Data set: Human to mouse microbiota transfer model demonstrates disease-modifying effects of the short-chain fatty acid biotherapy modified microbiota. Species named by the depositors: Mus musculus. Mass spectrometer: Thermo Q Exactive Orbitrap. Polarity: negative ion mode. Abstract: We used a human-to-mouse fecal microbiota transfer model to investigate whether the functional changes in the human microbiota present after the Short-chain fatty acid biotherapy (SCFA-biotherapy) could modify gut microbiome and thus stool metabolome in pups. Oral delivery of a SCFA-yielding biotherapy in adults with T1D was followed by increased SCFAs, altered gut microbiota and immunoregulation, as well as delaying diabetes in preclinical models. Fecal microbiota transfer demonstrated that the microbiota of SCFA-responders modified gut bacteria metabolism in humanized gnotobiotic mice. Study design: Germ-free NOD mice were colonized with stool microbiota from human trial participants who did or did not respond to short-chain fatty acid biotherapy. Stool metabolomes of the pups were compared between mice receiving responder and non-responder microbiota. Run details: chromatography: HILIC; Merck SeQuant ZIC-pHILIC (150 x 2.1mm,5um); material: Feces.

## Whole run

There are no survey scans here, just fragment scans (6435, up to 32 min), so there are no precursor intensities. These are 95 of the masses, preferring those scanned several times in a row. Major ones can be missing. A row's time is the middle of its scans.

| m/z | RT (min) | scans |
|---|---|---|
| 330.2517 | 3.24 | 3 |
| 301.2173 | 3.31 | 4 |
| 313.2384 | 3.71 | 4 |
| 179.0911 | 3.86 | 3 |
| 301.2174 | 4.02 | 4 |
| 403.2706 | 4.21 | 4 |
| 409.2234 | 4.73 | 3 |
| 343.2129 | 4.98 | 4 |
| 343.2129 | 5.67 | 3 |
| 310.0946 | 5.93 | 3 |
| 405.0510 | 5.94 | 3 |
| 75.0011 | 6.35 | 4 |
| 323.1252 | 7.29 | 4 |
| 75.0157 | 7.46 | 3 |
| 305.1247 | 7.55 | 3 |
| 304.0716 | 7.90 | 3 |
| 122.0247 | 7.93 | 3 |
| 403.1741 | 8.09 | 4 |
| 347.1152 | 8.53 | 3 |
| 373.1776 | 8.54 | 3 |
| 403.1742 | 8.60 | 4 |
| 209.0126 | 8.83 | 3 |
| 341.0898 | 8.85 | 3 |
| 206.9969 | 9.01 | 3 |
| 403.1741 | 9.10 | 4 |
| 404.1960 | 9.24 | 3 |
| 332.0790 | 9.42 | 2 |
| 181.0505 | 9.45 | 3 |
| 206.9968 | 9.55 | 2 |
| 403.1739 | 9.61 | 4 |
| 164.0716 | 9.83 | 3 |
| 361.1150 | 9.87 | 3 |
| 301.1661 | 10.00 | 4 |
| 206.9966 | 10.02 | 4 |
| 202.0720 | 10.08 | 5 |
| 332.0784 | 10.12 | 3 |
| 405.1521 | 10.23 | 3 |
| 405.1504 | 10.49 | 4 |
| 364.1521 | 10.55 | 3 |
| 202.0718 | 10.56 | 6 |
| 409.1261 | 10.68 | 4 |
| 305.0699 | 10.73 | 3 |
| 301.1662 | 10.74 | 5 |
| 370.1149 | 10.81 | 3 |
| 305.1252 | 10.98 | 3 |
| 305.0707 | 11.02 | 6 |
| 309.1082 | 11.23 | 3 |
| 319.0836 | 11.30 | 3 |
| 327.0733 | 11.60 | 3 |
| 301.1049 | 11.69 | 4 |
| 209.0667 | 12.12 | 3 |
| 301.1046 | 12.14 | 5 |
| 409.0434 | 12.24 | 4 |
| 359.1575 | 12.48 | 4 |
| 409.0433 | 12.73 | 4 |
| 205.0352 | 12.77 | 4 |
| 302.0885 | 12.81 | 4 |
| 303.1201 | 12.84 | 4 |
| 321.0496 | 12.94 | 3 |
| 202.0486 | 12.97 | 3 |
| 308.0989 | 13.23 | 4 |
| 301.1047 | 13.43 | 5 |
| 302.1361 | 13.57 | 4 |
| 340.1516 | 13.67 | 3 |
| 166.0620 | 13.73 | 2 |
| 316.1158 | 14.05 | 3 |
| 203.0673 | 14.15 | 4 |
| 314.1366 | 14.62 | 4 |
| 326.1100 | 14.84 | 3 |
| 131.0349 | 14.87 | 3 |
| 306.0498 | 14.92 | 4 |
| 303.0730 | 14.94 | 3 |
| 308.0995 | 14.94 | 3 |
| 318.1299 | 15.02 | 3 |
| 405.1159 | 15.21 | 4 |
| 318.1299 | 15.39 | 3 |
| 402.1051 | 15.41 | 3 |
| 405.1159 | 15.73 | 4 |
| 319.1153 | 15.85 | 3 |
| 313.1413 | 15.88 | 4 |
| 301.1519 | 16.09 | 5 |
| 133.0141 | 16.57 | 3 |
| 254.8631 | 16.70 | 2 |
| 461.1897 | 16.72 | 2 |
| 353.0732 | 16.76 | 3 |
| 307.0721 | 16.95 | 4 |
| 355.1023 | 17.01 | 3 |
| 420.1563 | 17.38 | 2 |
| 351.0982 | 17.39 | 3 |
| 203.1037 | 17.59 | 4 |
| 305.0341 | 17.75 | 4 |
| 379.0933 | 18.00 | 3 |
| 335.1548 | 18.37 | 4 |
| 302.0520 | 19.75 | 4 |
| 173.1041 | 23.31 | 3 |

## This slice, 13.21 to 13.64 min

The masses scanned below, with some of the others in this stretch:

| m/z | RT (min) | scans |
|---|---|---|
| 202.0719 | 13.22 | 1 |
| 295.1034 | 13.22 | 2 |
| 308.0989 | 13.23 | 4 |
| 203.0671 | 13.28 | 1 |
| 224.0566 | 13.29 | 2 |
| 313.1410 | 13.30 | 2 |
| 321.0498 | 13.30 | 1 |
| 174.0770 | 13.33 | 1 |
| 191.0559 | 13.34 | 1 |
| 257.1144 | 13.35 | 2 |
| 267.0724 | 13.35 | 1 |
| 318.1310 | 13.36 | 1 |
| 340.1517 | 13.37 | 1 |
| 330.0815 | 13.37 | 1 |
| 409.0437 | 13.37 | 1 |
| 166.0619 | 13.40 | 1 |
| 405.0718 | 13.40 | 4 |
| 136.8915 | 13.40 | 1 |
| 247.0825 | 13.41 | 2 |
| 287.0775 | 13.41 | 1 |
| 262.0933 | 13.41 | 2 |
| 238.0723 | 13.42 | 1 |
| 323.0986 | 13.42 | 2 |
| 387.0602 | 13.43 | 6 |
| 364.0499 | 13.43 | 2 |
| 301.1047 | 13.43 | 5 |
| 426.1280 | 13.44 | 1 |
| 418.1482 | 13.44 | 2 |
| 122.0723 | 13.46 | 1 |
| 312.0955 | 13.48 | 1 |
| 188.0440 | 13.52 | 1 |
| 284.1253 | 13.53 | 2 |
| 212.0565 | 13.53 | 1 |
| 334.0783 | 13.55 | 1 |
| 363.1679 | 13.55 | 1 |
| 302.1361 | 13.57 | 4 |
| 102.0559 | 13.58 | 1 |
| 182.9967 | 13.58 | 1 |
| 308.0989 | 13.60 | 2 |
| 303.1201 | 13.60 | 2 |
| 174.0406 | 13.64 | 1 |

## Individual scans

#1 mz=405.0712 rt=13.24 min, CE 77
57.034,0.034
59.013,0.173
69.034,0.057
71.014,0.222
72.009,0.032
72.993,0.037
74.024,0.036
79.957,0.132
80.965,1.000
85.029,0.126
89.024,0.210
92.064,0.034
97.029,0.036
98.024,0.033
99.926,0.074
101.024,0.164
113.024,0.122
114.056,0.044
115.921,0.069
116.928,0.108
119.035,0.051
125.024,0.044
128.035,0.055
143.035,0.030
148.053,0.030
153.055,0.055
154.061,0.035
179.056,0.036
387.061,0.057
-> Best ion formula, uncertain: C12H21O13S-. Another ion of the same compound would help confirm this. Estimated probability 0.67.
Peaks: 59.013: C2H3O2- | 69.034: C4H5O- | 71.014: C3H3O2- | 80.965: HO3S- | 85.029: C4H5O2- | 89.024: C3H5O3- | 101.024: C4H5O3- | 113.024: C5H5O3- | 119.035: C4H7O4- | 125.024: C6H5O3- | 153.055: C8H9O3- | 387.061: C12H19O12S-

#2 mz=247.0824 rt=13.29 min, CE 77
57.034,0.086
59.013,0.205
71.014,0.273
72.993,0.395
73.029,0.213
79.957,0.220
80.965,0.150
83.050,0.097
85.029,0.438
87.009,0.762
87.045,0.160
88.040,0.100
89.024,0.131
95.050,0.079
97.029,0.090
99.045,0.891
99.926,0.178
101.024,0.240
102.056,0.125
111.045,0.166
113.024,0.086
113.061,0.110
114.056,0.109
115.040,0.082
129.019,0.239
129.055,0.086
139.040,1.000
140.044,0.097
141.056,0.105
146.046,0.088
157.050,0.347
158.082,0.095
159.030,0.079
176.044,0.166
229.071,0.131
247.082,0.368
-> C10H15O7-; most likely C10H16O7 as [M-H]-. No structure assigned. Estimated probability 0.97.
Peaks: 57.034: C3H5O- | 59.013: C2H3O2- | 71.014: C3H3O2- | 72.993: C2HO3- | 73.029: C3H5O2- | 83.050: C5H7O- | 85.029: C4H5O2- | 87.009: C3H3O3- | 87.045: C4H7O2- | 89.024: C3H5O3- | 95.050: C6H7O- | 97.029: C5H5O2- | 99.045: C5H7O2- | 101.024: C4H5O3- | 111.045: C6H7O2- | 113.024: C5H5O3- | 113.061: C6H9O2- | 115.040: C5H7O3- | 129.019: C5H5O4- | 129.055: C6H9O3- | 139.040: C7H7O3- | 141.056: C7H9O3- | 157.050: C7H9O4- | 159.030: C6H7O5- | 229.071: C10H13O6- | 247.082: precursor

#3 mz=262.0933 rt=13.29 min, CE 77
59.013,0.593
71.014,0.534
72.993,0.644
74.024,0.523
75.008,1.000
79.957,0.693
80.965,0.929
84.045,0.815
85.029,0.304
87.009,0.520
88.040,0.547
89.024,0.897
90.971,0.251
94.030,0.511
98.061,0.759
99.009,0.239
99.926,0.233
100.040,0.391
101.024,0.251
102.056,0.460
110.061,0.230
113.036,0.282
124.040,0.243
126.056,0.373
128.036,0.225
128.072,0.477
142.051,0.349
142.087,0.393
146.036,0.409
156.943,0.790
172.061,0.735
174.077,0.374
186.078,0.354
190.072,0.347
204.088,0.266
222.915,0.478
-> Best ion formula, uncertain: C10H16NO7-. Estimated probability 0.79.
Peaks: 59.013: C2H3O2- | 71.014: C3H3O2- | 72.993: C2HO3- | 74.024: C2H4NO2- | 75.008: C2H3O3- | 84.045: C4H6NO- | 85.029: C4H5O2- | 87.009: C3H3O3- | 88.040: C3H6NO2- | 89.024: C3H5O3- | 94.030: C5H4NO- | 98.061: C5H8NO- | 99.009: C4H3O3- | 100.040: C4H6NO2- | 101.024: C4H5O3- | 102.056: C4H8NO2- | 110.061: C6H8NO- | 124.040: C6H6NO2- | 126.056: C6H8NO2- | 128.036: C5H6NO3- | 128.072: C6H10NO2- | 142.051: C6H8NO3- | 142.087: C7H12NO2- | 172.061: C7H10NO4- | 174.077: C7H12NO4- | 186.078: C8H12NO4- | 190.072: C7H12NO5- | 204.088: C8H14NO5-

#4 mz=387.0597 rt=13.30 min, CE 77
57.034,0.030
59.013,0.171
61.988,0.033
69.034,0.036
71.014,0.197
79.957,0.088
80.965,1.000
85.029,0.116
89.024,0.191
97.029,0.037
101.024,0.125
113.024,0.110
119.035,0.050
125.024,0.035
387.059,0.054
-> C12H19O12S-; most likely C12H20O12S as [M-H]-. No structure assigned. Estimated probability 0.88.
Peaks: 59.013: C2H3O2- | 71.014: C3H3O2- | 80.965: HO3S- | 85.029: C4H5O2- | 89.024: C3H5O3- | 101.024: C4H5O3- | 113.024: C5H5O3- | 119.035: C4H7O4- | 387.059: precursor

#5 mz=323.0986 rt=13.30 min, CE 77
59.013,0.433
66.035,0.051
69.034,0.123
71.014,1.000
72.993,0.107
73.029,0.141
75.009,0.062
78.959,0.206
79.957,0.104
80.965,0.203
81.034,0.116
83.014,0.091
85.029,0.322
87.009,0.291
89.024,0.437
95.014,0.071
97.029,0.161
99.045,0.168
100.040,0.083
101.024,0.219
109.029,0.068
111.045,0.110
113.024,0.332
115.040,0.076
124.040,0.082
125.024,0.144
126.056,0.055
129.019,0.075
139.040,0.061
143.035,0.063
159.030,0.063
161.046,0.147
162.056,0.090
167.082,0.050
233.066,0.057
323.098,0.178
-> C12H19O10-; most likely C12H20O10 as [M-H]-. No structure assigned. Estimated probability 0.97. Class: Organooxygen compounds.
Peaks: 59.013: C2H3O2- | 69.034: C4H5O- | 71.014: C3H3O2- | 72.993: C2HO3- | 73.029: C3H5O2- | 75.009: C2H3O3- | 81.034: C5H5O- | 83.014: C4H3O2- | 85.029: C4H5O2- | 87.009: C3H3O3- | 89.024: C3H5O3- | 95.014: C5H3O2- | 97.029: C5H5O2- | 99.045: C5H7O2- | 101.024: C4H5O3- | 109.029: C6H5O2- | 111.045: C6H7O2- | 113.024: C5H5O3- | 115.040: C5H7O3- | 125.024: C6H5O3- | 129.019: C5H5O4- | 139.040: C7H7O3- | 143.035: C6H7O4- | 159.030: C6H7O5- | 161.046: C6H9O5- | 233.066: C9H13O7- | 323.098: precursor

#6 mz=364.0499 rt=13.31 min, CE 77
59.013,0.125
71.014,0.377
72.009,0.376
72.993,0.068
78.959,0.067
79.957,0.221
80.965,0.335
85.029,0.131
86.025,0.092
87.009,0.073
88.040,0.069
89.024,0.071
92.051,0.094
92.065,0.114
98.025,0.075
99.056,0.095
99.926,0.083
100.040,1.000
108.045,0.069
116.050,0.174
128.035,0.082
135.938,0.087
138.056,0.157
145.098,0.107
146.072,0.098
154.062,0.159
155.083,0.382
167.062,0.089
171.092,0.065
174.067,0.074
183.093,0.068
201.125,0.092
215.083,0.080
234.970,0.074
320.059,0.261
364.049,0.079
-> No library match. No confident formula. Precursor loses CO2 to 320.059. Fragments with one fitting formula: 155.083 C7H11N2O2-, 154.062 C6H8N3O2-, 146.072 C8H8N3-, 145.098 C6H13N2O2-, 138.056 C7H8NO2-, 128.035 C5H6NO3-, 116.050 C8H6N-, 108.045 C6H6NO-, 100.040 C4H6NO2-, 99.056 C4H7N2O-, 98.025 C4H4NO2-, 92.051 C6H6N-, 89.024 C3H5O3-, 88.040 C3H6NO2-, 87.009 C3H3O3-, 86.025 C3H4NO2-, 85.029 C4H5O2-, 72.993 C2HO3-, 72.009 C2H2NO2-, 71.014 C3H3O2-, 59.013 C2H3O2-.

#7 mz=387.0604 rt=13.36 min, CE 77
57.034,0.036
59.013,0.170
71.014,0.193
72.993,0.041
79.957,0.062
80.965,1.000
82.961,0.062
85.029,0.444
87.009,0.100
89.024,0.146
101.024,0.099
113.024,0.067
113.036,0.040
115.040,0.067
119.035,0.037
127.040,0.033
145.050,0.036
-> C12H19O12S-; most likely C12H20O12S as [M-H]-. No structure assigned. Estimated probability 0.86.
Peaks: 59.013: C2H3O2- | 71.014: C3H3O2- | 72.993: C2HO3- | 80.965: HO3S- | 85.029: C4H5O2- | 87.009: C3H3O3- | 89.024: C3H5O3- | 101.024: C4H5O3- | 113.024: C5H5O3- | 115.040: C5H7O3-

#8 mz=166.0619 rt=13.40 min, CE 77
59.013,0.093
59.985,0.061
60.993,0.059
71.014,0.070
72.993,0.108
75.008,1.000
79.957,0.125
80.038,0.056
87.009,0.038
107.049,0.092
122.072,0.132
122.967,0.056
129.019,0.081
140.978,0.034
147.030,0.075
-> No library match. No confident formula. Precursor loses CO2 to 122.072. Fragments with one fitting formula: 122.072 C6H8N3-, 71.014 C3H3O2-, 59.013 C2H3O2-.

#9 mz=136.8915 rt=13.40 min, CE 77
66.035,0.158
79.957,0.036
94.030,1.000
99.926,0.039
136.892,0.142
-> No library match. No confident formula.

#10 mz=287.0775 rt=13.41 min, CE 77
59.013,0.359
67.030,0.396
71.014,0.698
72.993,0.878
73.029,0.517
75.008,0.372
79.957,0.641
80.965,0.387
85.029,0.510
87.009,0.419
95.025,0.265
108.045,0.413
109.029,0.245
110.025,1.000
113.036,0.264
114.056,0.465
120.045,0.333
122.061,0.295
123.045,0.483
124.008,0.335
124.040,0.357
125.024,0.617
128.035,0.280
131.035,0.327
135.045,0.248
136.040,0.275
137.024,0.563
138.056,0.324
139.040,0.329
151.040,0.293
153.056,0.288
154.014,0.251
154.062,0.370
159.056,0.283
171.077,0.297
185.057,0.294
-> C12H15O8-; most likely C12H16O8 as [M-H]-. No structure assigned. Some main peaks are unassigned, so the spectrum may be mixed.

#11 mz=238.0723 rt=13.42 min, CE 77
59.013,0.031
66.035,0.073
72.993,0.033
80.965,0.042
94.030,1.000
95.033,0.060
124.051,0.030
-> C11H12NO5-; most likely C11H13NO5 as [M-H]-. No structure assigned. Estimated probability 0.80.
Peaks: 66.035: C4H4N- | 94.030: C5H4NO-

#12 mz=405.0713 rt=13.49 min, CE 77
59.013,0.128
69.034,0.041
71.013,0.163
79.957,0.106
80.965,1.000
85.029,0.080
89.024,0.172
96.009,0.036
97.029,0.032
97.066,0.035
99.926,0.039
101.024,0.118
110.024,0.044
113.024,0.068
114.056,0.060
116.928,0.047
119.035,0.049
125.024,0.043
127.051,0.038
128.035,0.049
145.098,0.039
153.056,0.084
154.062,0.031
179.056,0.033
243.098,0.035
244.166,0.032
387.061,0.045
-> Best ion formula, uncertain: C12H21O13S-. Another ion of the same compound would help confirm this. Estimated probability 0.62.
Peaks: 59.013: C2H3O2- | 69.034: C4H5O- | 71.013: C3H3O2- | 80.965: HO3S- | 85.029: C4H5O2- | 89.024: C3H5O3- | 101.024: C4H5O3- | 113.024: C5H5O3- | 119.035: C4H7O4- | 125.024: C6H5O3- | 153.056: C8H9O3- | 387.061: C12H19O12S-

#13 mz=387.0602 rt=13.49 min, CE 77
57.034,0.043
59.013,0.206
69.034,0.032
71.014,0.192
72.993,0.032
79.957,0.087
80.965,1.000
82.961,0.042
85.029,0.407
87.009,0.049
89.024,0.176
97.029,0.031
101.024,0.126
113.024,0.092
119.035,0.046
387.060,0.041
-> C12H19O12S-; most likely C12H20O12S as [M-H]-. No structure assigned. Estimated probability 0.88.
Peaks: 57.034: C3H5O- | 59.013: C2H3O2- | 71.014: C3H3O2- | 80.965: HO3S- | 85.029: C4H5O2- | 87.009: C3H3O3- | 89.024: C3H5O3- | 101.024: C4H5O3- | 113.024: C5H5O3- | 119.035: C4H7O4- | 387.060: precursor

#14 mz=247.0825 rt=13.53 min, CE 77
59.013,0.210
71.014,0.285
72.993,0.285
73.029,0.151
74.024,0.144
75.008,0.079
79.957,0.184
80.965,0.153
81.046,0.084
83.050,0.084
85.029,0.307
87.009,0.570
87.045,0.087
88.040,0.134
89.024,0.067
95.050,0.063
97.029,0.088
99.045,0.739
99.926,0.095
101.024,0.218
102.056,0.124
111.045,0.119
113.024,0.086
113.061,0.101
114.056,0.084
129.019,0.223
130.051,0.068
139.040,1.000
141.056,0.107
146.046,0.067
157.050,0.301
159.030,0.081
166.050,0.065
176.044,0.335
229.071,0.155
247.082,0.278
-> C10H15O7-; most likely C10H16O7 as [M-H]-. No structure assigned. Estimated probability 0.97.
Peaks: 59.013: C2H3O2- | 71.014: C3H3O2- | 72.993: C2HO3- | 73.029: C3H5O2- | 75.008: C2H3O3- | 83.050: C5H7O- | 85.029: C4H5O2- | 87.009: C3H3O3- | 87.045: C4H7O2- | 89.024: C3H5O3- | 95.050: C6H7O- | 97.029: C5H5O2- | 99.045: C5H7O2- | 101.024: C4H5O3- | 111.045: C6H7O2- | 113.024: C5H5O3- | 113.061: C6H9O2- | 129.019: C5H5O4- | 139.040: C7H7O3- | 141.056: C7H9O3- | 157.050: C7H9O4- | 159.030: C6H7O5- | 229.071: C10H13O6- | 247.082: precursor

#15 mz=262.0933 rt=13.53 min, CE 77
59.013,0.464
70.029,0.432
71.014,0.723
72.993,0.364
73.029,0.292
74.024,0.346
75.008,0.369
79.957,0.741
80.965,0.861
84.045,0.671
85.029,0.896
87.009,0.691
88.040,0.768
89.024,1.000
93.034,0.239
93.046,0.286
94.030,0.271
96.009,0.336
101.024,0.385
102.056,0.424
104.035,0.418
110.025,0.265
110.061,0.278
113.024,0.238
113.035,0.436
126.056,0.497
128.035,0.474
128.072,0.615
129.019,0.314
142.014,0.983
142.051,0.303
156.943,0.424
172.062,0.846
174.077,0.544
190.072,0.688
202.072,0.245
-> Best ion formula, uncertain: C10H16NO7-. Estimated probability 0.79.
Peaks: 59.013: C2H3O2- | 70.029: C3H4NO- | 71.014: C3H3O2- | 72.993: C2HO3- | 73.029: C3H5O2- | 74.024: C2H4NO2- | 75.008: C2H3O3- | 84.045: C4H6NO- | 85.029: C4H5O2- | 87.009: C3H3O3- | 88.040: C3H6NO2- | 89.024: C3H5O3- | 93.034: C6H5O- | 94.030: C5H4NO- | 96.009: C4H2NO2- | 101.024: C4H5O3- | 102.056: C4H8NO2- | 104.035: C3H6NO3- | 110.025: C5H4NO2- | 110.061: C6H8NO- | 113.024: C5H5O3- | 126.056: C6H8NO2- | 128.035: C5H6NO3- | 128.072: C6H10NO2- | 129.019: C5H5O4- | 142.014: C5H4NO4- | 142.051: C6H8NO3- | 172.062: C7H10NO4- | 174.077: C7H12NO4- | 190.072: C7H12NO5- | 202.072: C8H12NO5-

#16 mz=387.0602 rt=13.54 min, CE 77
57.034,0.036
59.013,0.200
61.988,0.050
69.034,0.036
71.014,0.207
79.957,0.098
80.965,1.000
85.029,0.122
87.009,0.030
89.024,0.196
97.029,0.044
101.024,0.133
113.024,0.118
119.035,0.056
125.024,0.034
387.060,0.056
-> C12H19O12S-; most likely C12H20O12S as [M-H]-. No structure assigned. Estimated probability 0.88.
Peaks: 59.013: C2H3O2- | 71.014: C3H3O2- | 80.965: HO3S- | 85.029: C4H5O2- | 89.024: C3H5O3- | 97.029: C5H5O2- | 101.024: C4H5O3- | 113.024: C5H5O3- | 119.035: C4H7O4- | 387.060: precursor

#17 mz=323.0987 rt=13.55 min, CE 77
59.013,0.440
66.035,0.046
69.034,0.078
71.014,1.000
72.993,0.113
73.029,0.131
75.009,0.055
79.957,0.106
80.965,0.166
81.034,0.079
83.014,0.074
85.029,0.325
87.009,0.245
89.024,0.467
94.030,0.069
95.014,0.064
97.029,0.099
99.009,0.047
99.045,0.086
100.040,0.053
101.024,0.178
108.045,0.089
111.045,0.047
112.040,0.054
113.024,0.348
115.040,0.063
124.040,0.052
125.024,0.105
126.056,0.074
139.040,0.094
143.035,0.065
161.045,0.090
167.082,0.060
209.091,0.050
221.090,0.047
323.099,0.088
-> C12H19O10-; most likely C12H20O10 as [M-H]-. No structure assigned. Estimated probability 0.97.
Peaks: 59.013: C2H3O2- | 69.034: C4H5O- | 71.014: C3H3O2- | 72.993: C2HO3- | 73.029: C3H5O2- | 75.009: C2H3O3- | 81.034: C5H5O- | 83.014: C4H3O2- | 85.029: C4H5O2- | 87.009: C3H3O3- | 89.024: C3H5O3- | 95.014: C5H3O2- | 97.029: C5H5O2- | 99.009: C4H3O3- | 99.045: C5H7O2- | 101.024: C4H5O3- | 111.045: C6H7O2- | 113.024: C5H5O3- | 115.040: C5H7O3- | 125.024: C6H5O3- | 139.040: C7H7O3- | 143.035: C6H7O4- | 161.045: C6H9O5- | 323.099: precursor

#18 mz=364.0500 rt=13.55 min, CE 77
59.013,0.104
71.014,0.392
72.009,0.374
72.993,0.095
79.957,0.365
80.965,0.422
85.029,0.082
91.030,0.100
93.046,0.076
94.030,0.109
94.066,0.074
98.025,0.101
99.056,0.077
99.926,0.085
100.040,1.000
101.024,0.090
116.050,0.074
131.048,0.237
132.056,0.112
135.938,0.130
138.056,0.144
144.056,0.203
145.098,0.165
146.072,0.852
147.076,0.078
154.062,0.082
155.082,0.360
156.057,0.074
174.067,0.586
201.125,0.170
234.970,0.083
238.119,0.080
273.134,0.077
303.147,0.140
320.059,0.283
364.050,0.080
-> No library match. No confident formula. Precursor loses CO2 to 320.059. Fragments with one fitting formula: 156.057 C9H6N3-, 155.082 C7H11N2O2-, 154.062 C6H8N3O2-, 146.072 C8H8N3-, 145.098 C6H13N2O2-, 144.056 C8H6N3-, 138.056 C7H8NO2-, 132.056 C7H6N3-, 116.050 C8H6N-, 101.024 C4H5O3-, 100.040 C4H6NO2-, 99.056 C4H7N2O-, 98.025 C4H4NO2-, 94.066 C6H8N-, 94.030 C5H4NO-, 93.046 C5H5N2-, 91.030 C5H3N2-, 85.029 C4H5O2-, 72.993 C2HO3-, 72.009 C2H2NO2-, 71.014 C3H3O2-, 59.013 C2H3O2-.

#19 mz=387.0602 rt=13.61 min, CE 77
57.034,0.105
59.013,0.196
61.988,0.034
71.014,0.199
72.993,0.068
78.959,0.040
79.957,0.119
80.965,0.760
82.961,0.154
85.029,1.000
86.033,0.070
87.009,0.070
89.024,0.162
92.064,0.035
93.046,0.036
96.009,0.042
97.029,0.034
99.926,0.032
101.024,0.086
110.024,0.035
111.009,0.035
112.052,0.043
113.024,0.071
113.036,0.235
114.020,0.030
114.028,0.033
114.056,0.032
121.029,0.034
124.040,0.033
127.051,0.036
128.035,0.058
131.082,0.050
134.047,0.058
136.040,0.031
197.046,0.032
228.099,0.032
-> C12H19O12S-; most likely C12H20O12S as [M-H]-. No structure assigned. Estimated probability 0.84.
Peaks: 57.034: C3H5O- | 59.013: C2H3O2- | 71.014: C3H3O2- | 72.993: C2HO3- | 80.965: HO3S- | 85.029: C4H5O2- | 87.009: C3H3O3- | 89.024: C3H5O3- | 101.024: C4H5O3- | 113.024: C5H5O3-

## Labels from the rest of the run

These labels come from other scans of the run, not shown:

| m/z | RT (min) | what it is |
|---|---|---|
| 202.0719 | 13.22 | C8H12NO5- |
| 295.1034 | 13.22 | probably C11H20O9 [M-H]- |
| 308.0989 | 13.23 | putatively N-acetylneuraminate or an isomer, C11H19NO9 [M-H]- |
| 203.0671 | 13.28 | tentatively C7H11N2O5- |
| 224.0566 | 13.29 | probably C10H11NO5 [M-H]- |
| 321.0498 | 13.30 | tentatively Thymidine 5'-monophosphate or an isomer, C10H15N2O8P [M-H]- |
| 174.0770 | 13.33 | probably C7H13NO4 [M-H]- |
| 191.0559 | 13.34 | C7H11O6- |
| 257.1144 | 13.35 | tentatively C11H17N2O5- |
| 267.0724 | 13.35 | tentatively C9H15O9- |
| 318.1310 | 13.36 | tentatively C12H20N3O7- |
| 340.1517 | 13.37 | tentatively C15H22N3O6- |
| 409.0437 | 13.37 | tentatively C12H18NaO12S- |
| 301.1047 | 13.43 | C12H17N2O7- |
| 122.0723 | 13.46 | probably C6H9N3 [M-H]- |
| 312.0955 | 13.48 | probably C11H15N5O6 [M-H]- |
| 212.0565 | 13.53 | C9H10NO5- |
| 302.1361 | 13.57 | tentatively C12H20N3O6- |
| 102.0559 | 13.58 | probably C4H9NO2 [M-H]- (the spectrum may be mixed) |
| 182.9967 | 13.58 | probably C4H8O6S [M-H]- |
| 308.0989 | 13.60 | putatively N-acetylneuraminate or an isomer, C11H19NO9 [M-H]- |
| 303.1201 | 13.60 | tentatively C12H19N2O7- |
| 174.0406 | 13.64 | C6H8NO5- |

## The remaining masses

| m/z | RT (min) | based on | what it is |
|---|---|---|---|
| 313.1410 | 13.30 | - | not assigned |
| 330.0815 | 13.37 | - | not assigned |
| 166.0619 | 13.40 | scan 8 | not assigned |
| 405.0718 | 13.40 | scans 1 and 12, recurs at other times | tentatively C12H21O13S- (perhaps background, or a peak's tail) |
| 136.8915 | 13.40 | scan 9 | not assigned |
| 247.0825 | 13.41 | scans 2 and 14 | probably C10H16O7 [M-H]- |
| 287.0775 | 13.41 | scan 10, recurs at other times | probably C12H16O8 [M-H]- (the spectrum may be mixed) (perhaps background, or a peak's tail) |
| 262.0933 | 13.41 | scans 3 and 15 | tentatively C10H16NO7- |
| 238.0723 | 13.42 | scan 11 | probably C11H13NO5 [M-H]- |
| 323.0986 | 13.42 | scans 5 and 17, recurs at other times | probably C12H20O10 [M-H]- (perhaps background, or a peak's tail) |
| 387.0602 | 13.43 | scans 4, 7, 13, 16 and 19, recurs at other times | probably C12H20O12S [M-H]- (perhaps background, or a peak's tail) |
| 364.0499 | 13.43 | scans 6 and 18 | not assigned |
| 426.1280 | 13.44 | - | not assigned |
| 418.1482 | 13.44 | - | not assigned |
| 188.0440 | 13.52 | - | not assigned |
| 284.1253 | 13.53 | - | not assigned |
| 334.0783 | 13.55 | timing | probably [M+Na-2H]- of the molecule that gives 312.0955 (C11H15N5O6) |
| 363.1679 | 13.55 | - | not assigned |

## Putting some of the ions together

- At 13.48 min, 2 masses probably come from one molecule, C11H15N5O6: 312.0955 [M-H]- and 334.0783 [M+Na-2H]-.